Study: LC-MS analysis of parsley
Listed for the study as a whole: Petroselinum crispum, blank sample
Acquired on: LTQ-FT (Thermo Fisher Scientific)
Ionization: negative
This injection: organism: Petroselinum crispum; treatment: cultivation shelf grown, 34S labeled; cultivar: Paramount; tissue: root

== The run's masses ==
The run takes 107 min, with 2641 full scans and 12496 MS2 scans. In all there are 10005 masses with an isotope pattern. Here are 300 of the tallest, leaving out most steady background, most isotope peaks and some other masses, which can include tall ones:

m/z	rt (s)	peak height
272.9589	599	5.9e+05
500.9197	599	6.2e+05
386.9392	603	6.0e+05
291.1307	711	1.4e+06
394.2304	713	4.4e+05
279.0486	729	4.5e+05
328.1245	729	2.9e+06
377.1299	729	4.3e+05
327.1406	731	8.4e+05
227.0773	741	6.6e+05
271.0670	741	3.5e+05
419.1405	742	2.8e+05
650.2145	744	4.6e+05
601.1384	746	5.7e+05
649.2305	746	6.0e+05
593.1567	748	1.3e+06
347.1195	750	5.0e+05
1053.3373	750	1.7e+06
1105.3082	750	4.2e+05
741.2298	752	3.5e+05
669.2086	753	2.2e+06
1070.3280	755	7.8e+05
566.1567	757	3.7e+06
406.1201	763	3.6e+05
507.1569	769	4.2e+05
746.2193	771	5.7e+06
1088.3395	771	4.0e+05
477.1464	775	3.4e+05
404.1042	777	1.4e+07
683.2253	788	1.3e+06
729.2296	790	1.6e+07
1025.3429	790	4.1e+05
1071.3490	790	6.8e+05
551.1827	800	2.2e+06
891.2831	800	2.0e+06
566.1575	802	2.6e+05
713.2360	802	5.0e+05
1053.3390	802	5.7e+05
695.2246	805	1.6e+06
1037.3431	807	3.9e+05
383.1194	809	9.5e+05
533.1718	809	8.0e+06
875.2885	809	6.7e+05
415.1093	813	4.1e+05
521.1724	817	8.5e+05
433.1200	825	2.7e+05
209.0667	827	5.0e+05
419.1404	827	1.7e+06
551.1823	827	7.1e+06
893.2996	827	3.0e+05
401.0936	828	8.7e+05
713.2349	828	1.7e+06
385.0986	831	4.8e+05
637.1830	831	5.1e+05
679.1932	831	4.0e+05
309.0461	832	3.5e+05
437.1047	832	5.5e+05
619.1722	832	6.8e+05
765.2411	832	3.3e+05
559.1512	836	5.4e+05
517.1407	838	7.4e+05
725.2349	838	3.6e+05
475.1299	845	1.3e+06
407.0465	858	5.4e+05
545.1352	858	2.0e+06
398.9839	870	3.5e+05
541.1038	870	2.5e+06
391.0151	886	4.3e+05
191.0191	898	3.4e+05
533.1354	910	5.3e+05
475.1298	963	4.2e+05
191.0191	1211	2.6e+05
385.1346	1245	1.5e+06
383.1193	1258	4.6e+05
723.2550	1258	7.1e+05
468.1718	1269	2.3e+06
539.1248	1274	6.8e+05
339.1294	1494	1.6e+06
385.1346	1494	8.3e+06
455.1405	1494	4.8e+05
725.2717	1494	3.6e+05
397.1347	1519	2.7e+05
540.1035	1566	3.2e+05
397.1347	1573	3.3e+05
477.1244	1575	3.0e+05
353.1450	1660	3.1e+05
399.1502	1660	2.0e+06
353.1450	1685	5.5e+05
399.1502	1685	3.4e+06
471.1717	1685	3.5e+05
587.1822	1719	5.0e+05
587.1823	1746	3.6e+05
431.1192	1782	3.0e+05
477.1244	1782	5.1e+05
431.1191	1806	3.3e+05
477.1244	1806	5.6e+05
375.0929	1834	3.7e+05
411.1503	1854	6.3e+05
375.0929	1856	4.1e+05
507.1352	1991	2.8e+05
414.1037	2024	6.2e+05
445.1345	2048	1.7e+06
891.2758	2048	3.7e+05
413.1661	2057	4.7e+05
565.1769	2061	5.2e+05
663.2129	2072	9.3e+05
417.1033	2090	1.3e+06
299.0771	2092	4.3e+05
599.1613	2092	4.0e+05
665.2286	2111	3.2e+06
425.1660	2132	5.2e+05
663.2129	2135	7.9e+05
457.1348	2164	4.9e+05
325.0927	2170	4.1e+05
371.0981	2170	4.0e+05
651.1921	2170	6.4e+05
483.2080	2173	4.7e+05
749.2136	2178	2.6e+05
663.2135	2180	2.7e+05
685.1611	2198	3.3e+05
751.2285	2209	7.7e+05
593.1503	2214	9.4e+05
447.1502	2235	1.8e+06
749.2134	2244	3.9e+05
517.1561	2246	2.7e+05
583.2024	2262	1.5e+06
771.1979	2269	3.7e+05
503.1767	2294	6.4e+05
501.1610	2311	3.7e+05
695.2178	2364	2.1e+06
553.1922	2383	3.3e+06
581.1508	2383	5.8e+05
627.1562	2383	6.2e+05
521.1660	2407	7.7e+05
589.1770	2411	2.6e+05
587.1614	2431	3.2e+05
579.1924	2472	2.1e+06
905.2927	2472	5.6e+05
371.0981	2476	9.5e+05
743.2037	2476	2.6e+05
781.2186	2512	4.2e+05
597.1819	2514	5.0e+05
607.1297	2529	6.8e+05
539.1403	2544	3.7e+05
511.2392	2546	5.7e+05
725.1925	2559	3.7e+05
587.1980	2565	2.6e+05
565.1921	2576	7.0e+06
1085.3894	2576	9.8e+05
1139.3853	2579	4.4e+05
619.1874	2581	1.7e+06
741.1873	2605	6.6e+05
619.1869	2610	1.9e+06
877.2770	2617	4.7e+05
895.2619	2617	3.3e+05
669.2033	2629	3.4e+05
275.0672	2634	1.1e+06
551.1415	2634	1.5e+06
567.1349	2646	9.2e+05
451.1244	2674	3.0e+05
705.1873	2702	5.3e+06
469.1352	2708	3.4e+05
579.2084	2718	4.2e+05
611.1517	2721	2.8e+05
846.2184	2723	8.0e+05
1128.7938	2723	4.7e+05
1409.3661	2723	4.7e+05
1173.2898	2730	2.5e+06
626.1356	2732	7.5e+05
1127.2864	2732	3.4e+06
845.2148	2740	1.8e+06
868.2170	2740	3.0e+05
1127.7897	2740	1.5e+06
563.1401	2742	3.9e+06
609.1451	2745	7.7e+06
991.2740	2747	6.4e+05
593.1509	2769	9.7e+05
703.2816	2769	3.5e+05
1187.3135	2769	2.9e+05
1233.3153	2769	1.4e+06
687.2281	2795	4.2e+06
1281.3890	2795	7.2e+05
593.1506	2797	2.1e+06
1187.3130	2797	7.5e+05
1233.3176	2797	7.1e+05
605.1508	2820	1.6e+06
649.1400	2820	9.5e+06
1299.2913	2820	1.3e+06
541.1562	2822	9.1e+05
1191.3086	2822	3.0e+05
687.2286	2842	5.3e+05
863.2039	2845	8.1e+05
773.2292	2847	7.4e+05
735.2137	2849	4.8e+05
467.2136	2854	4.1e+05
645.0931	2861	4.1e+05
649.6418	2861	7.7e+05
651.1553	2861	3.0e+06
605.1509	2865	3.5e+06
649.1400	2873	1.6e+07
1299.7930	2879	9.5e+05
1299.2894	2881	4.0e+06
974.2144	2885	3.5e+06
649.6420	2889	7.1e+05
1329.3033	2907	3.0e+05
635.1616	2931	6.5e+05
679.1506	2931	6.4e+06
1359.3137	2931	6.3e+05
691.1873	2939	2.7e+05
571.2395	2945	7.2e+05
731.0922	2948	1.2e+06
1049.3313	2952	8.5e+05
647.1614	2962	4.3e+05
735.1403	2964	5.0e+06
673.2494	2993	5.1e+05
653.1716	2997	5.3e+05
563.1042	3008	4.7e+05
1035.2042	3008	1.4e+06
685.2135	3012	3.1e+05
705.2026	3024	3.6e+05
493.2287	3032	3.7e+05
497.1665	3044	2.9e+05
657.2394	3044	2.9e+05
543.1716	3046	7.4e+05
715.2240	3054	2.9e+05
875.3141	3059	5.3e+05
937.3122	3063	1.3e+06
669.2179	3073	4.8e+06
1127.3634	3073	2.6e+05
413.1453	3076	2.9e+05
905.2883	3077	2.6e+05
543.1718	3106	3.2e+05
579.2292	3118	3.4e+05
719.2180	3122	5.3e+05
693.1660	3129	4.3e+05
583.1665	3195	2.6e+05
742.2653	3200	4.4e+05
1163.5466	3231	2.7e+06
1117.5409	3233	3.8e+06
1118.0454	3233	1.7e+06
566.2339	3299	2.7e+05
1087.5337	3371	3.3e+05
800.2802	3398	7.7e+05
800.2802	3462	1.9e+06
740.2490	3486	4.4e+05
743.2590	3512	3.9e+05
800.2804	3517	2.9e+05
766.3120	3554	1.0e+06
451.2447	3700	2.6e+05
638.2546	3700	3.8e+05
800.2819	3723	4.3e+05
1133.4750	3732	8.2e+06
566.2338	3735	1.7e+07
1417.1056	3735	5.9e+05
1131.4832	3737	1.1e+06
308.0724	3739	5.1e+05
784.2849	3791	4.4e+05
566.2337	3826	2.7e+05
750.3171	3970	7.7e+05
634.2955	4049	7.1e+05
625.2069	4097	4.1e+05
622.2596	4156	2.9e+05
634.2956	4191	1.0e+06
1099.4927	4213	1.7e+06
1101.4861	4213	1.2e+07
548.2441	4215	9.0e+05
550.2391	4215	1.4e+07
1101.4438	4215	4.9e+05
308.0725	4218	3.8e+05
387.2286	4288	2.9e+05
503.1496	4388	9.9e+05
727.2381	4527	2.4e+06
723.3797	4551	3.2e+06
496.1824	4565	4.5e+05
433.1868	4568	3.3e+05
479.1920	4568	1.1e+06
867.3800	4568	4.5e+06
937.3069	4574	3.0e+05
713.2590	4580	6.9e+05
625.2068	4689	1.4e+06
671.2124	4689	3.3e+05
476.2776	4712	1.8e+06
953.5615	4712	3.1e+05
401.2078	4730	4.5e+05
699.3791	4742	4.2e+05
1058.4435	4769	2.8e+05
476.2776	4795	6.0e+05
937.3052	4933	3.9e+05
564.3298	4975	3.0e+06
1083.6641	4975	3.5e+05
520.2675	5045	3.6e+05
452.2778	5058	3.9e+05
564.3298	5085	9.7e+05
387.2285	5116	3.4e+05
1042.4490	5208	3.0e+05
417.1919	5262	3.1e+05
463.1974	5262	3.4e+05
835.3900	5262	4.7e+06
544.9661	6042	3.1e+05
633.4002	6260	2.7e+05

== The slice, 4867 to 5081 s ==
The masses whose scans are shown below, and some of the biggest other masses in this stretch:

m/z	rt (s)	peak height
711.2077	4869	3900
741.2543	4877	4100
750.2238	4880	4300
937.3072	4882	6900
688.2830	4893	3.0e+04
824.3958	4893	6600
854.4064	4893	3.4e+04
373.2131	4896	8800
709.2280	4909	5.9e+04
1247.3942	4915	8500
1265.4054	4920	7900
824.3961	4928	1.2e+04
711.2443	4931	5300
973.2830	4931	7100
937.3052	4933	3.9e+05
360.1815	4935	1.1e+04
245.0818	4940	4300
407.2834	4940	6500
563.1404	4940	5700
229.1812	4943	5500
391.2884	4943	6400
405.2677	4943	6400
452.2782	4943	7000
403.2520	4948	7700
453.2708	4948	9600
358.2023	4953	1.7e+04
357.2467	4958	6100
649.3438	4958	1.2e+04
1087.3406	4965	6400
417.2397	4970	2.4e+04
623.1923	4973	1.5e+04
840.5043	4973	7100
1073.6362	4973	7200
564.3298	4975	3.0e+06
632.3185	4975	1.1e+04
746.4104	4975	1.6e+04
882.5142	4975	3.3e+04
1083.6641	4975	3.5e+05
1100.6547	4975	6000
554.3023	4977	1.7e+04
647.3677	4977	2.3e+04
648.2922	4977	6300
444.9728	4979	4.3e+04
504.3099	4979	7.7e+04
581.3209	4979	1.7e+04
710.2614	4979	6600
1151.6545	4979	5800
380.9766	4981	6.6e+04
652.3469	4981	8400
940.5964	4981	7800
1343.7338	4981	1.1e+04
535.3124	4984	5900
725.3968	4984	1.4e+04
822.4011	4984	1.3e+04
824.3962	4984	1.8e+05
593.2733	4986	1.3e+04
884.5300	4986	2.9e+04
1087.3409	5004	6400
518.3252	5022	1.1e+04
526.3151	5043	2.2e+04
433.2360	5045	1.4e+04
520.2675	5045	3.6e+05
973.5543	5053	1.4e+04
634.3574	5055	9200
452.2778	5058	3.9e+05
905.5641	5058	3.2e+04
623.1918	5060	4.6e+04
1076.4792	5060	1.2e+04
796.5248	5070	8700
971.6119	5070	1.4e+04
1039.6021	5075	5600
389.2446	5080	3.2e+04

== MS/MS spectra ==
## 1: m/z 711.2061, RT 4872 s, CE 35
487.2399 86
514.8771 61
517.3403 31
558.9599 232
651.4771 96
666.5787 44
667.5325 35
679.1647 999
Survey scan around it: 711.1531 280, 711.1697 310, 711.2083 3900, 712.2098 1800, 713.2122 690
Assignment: Candidate ion formulas, none certain: C34H35N2O15-, score 0.10.

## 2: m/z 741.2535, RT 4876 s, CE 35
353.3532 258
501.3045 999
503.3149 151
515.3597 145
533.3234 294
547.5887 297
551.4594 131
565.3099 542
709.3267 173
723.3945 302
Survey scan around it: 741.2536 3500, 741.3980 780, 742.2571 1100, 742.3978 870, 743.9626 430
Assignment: Best ion formula, uncertain: C38H41N6O6S2-. A better scan would help confirm this.

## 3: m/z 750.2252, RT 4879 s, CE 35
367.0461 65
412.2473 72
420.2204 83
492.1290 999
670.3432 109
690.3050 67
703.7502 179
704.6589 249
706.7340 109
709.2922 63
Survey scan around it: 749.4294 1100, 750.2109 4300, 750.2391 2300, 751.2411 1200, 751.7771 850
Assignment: Best ion formula, uncertain: C34H40NO18-. (p = 0.54).
Assigned peaks: m/z 367.0461 C19H11O8-; m/z 492.1290 C26H22NO9-

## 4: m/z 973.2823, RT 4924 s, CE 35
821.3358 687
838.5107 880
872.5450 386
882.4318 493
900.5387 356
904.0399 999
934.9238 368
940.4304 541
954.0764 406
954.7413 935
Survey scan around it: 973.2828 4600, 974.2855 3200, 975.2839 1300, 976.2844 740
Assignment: Best ion formula, uncertain: C42H53O26-. Much of the strong signal is not assigned to this ion.

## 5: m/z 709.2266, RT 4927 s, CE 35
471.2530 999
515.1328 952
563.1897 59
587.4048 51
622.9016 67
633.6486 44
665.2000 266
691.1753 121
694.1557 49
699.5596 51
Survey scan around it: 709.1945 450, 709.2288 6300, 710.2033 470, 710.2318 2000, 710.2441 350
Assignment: Candidate ion formulas, none certain: C33H42O15P-, score 0.69. Top candidate: [M-H]- of C33H43O15P. Assuming C33H42O15P-: assigned product ions: 665.2000 C31H38O14P-, 563.1897 C24H36O13P-, 515.1328 C22H28O12P-.

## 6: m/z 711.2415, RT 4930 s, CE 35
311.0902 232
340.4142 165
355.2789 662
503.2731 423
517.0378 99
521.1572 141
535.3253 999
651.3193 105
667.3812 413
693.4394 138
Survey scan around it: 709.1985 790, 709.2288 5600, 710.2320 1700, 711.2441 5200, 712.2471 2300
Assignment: Best ion formula, uncertain: C40H39O12-. A better scan would help confirm this. Much of the strong signal is not assigned to this ion.

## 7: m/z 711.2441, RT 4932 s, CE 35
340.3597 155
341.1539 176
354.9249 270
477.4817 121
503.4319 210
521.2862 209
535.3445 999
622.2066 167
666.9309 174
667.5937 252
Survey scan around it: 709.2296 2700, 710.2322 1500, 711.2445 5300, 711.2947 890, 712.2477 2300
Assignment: Best ion formula, uncertain: C40H39O12-. Much of the strong signal is not assigned to this ion.

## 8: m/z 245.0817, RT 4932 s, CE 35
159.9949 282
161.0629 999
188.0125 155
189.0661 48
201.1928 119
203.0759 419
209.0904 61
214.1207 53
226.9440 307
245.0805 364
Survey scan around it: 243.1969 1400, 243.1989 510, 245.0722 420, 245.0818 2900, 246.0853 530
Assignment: Best ion formula, uncertain: C14H13O4-. Much of the strong signal is not assigned to this ion.

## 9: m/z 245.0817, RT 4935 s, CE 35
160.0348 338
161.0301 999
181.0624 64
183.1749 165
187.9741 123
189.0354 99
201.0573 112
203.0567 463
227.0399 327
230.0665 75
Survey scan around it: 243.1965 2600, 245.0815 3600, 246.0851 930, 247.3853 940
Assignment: Best ion formula, uncertain: C14H13O4-. A better scan would help confirm this. Much of the strong signal is not assigned to this ion.

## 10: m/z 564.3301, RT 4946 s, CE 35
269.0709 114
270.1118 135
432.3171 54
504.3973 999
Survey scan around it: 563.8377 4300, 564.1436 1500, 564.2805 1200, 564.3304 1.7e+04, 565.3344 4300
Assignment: Best ion formula, uncertain: C27H51NO9P-. Another ion of the same compound would help confirm this. Much of the strong signal is not assigned to this ion.

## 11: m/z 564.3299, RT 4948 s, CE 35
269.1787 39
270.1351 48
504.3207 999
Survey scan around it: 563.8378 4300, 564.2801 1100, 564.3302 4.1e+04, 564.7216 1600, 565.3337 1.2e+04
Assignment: Best ion formula, uncertain: C27H51NO9P-. Another ion of the same compound would help confirm this. (p = 0.55).
Assigned peaks: m/z 270.1351 C13H20NO5-

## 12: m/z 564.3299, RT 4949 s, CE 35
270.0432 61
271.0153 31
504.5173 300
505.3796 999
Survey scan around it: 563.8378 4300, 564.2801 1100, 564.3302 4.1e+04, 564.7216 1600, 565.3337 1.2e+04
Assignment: Best ion formula, uncertain: C27H51NO9P-. Another ion of the same compound would help confirm this. Much of the strong signal is not assigned to this ion.

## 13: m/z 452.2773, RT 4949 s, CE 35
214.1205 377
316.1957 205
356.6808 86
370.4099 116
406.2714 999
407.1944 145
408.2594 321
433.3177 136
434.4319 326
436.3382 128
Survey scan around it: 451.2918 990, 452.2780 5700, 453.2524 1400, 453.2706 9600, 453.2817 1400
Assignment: Best ion formula, uncertain: C21H43NO7P-. (p = 0.57).
Assigned peaks: m/z 214.1205 C7H21NO4P-; m/z 406.2714 C20H41NO5P-

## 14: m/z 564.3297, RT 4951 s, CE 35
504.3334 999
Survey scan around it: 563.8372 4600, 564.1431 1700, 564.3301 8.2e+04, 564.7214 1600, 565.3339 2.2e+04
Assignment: Best ion formula, uncertain: C27H51NO9P-. Another ion of the same compound would help confirm this.

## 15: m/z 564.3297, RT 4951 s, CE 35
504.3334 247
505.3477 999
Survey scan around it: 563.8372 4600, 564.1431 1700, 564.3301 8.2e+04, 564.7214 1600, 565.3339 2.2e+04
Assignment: Best ion formula, uncertain: C27H51NO9P-. Another ion of the same compound would help confirm this. Much of the strong signal is not assigned to this ion.

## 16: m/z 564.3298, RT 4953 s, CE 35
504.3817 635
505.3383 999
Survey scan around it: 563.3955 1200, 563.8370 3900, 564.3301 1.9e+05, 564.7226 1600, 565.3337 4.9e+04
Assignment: Best ion formula, uncertain: C27H51NO9P-. Another ion of the same compound would help confirm this.

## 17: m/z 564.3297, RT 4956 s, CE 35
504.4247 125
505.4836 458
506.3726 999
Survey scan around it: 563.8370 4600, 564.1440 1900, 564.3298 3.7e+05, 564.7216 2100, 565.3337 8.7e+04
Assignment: Best ion formula, uncertain: C27H51NO9P-. Another ion of the same compound would help confirm this. Much of the strong signal is not assigned to this ion.

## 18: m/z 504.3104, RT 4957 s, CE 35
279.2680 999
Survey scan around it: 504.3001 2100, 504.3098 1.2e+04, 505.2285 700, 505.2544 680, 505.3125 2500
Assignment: Best ion formula, uncertain: C25H47NO7P-. A better scan would help confirm this.

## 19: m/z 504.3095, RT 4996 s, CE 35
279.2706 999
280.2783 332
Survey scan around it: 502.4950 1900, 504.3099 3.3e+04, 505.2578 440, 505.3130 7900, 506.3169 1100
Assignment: No confident match or formula.

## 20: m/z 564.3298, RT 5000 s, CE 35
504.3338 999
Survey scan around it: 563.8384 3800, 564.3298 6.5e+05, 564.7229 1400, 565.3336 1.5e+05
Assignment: Best ion formula, uncertain: C27H51NO9P-. Another ion of the same compound would help confirm this.

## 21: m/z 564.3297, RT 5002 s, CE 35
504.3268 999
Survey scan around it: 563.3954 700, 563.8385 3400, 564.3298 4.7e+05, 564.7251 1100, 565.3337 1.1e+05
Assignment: Best ion formula, uncertain: C27H51NO9P-. Another ion of the same compound would help confirm this.

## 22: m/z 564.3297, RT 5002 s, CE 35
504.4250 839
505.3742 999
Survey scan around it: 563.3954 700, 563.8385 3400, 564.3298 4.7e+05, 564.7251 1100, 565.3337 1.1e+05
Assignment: Best ion formula, uncertain: C27H51NO9P-. Another ion of the same compound would help confirm this. Much of the strong signal is not assigned to this ion.

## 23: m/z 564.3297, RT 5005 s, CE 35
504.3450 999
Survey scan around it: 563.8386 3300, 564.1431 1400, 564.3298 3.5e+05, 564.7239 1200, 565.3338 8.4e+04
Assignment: A weak lead: LPC 18:2, C26H50NO7P, [M+HCOO]-. Another ion of the same compound would help confirm this. (p = 0.68)

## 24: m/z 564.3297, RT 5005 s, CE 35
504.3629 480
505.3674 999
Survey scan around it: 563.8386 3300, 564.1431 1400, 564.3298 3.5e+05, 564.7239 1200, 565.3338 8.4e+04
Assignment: Best ion formula, uncertain: C27H51NO9P-. Another ion of the same compound would help confirm this. Much of the strong signal is not assigned to this ion.

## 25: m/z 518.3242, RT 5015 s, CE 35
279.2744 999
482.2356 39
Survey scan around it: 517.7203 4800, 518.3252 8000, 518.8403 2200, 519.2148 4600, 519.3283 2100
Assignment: Best ion formula, uncertain: C26H49NO7P-. Much of the strong signal is not assigned to this ion. The spectrum may be mixed.

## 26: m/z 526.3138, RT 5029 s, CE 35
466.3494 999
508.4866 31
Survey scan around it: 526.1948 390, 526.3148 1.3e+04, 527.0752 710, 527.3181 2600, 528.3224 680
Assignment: Best ion formula, uncertain: C24H49NO9P-. A better scan would help confirm this. Much of the strong signal is not assigned to this ion.

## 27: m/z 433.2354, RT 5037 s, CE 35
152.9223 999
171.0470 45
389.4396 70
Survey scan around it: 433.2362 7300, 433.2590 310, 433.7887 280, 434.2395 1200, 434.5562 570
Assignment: Best ion formula, uncertain: C21H38O7P-. A better scan would help confirm this. Much of the strong signal is not assigned to this ion.

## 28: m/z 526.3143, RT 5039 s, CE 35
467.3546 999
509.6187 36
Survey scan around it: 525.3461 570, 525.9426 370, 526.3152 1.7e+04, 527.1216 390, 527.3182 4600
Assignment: Best ion formula, uncertain: C24H49NO9P-. Much of the strong signal is not assigned to this ion.

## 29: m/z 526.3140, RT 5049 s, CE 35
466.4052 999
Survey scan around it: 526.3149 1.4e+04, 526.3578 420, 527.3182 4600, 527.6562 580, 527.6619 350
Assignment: Best ion formula, uncertain: C24H49NO9P-. A better scan would help confirm this. Much of the strong signal is not assigned to this ion.

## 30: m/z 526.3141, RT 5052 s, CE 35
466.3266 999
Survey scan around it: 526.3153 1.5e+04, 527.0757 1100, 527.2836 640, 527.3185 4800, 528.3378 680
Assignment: Best ion formula, uncertain: C24H49NO9P-. A better scan would help confirm this.

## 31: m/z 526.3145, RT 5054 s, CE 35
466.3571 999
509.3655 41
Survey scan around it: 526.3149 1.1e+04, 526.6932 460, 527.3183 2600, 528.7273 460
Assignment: Best ion formula, uncertain: C24H49NO9P-. A better scan would help confirm this. Much of the strong signal is not assigned to this ion.

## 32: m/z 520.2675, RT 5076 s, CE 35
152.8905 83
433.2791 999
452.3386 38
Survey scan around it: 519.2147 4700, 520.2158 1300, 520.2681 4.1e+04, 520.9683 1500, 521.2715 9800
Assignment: Candidate ion formulas, none certain: C24H43NO9P-, score 0.75. Top candidate: [M-H]- of C24H44NO9P.

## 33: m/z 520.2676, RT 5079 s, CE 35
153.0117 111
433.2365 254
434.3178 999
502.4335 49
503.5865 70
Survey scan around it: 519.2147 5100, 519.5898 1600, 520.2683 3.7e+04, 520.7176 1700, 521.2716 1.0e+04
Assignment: Best ion formula, uncertain: C24H43NO9P-. Much of the strong signal is not assigned to this ion.

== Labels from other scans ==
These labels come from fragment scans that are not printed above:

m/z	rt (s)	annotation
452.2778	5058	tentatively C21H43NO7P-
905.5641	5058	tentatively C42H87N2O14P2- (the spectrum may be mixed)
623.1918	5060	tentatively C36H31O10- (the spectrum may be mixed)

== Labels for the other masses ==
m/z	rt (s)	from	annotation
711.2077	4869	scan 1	unknown
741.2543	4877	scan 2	tentatively C38H41N6O6S2-
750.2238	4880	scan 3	tentatively C34H40NO18-
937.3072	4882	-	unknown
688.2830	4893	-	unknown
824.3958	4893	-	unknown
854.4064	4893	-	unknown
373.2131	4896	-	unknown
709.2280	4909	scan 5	unknown
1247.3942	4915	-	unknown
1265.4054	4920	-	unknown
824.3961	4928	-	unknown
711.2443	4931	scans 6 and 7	tentatively C40H39O12- (the spectrum may be mixed)
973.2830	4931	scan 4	tentatively C42H53O26- (the spectrum may be mixed)
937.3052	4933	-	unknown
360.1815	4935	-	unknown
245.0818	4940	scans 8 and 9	tentatively C14H13O4- (the spectrum may be mixed)
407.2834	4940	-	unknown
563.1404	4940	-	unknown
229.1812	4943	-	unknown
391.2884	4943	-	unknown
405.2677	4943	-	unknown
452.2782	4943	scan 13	tentatively C21H43NO7P-
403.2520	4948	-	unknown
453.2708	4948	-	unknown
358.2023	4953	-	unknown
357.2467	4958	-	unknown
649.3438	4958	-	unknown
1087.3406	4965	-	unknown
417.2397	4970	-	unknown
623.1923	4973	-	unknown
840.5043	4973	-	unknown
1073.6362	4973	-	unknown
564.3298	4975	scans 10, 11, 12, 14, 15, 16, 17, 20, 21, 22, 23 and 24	tentatively LPC 18:2, C26H50NO7P [M+HCOO]-
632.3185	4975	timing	probably [M+HCOO+HCOONa]- of the molecule that gives 564.3298 (tentatively LPC 18:2)
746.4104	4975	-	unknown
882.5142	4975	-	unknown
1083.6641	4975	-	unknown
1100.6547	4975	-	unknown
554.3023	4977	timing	probably [M+Cl]- of the molecule that gives 564.3298 (tentatively LPC 18:2)
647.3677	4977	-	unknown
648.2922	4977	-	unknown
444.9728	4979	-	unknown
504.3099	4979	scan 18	tentatively C25H47NO7P-
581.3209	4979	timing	probably [M+NO3]- of the molecule that gives 564.3298 (tentatively LPC 18:2)
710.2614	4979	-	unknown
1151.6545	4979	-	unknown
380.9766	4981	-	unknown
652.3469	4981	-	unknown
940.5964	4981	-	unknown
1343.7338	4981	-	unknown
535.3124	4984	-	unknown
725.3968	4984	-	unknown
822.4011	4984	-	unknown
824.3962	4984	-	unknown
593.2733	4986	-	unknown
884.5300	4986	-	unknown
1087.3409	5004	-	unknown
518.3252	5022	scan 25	tentatively C26H49NO7P- (the spectrum may be mixed)
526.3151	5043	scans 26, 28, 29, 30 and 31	tentatively C24H49NO9P- (the spectrum may be mixed)
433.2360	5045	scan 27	tentatively C21H38O7P- (the spectrum may be mixed)
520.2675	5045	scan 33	tentatively C24H43NO9P- (the spectrum may be mixed)
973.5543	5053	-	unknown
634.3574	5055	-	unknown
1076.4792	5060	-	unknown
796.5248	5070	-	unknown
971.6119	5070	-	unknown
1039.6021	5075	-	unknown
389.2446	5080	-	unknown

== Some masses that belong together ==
- At 4975 s, 4 masses probably come from one molecule, tentatively LPC 18:2 (C26H50NO7P): 564.3298 [M+HCOO]-, 554.3023 [M+Cl]-, 581.3209 [M+NO3]- and 632.3185 [M+HCOO+HCOONa]-.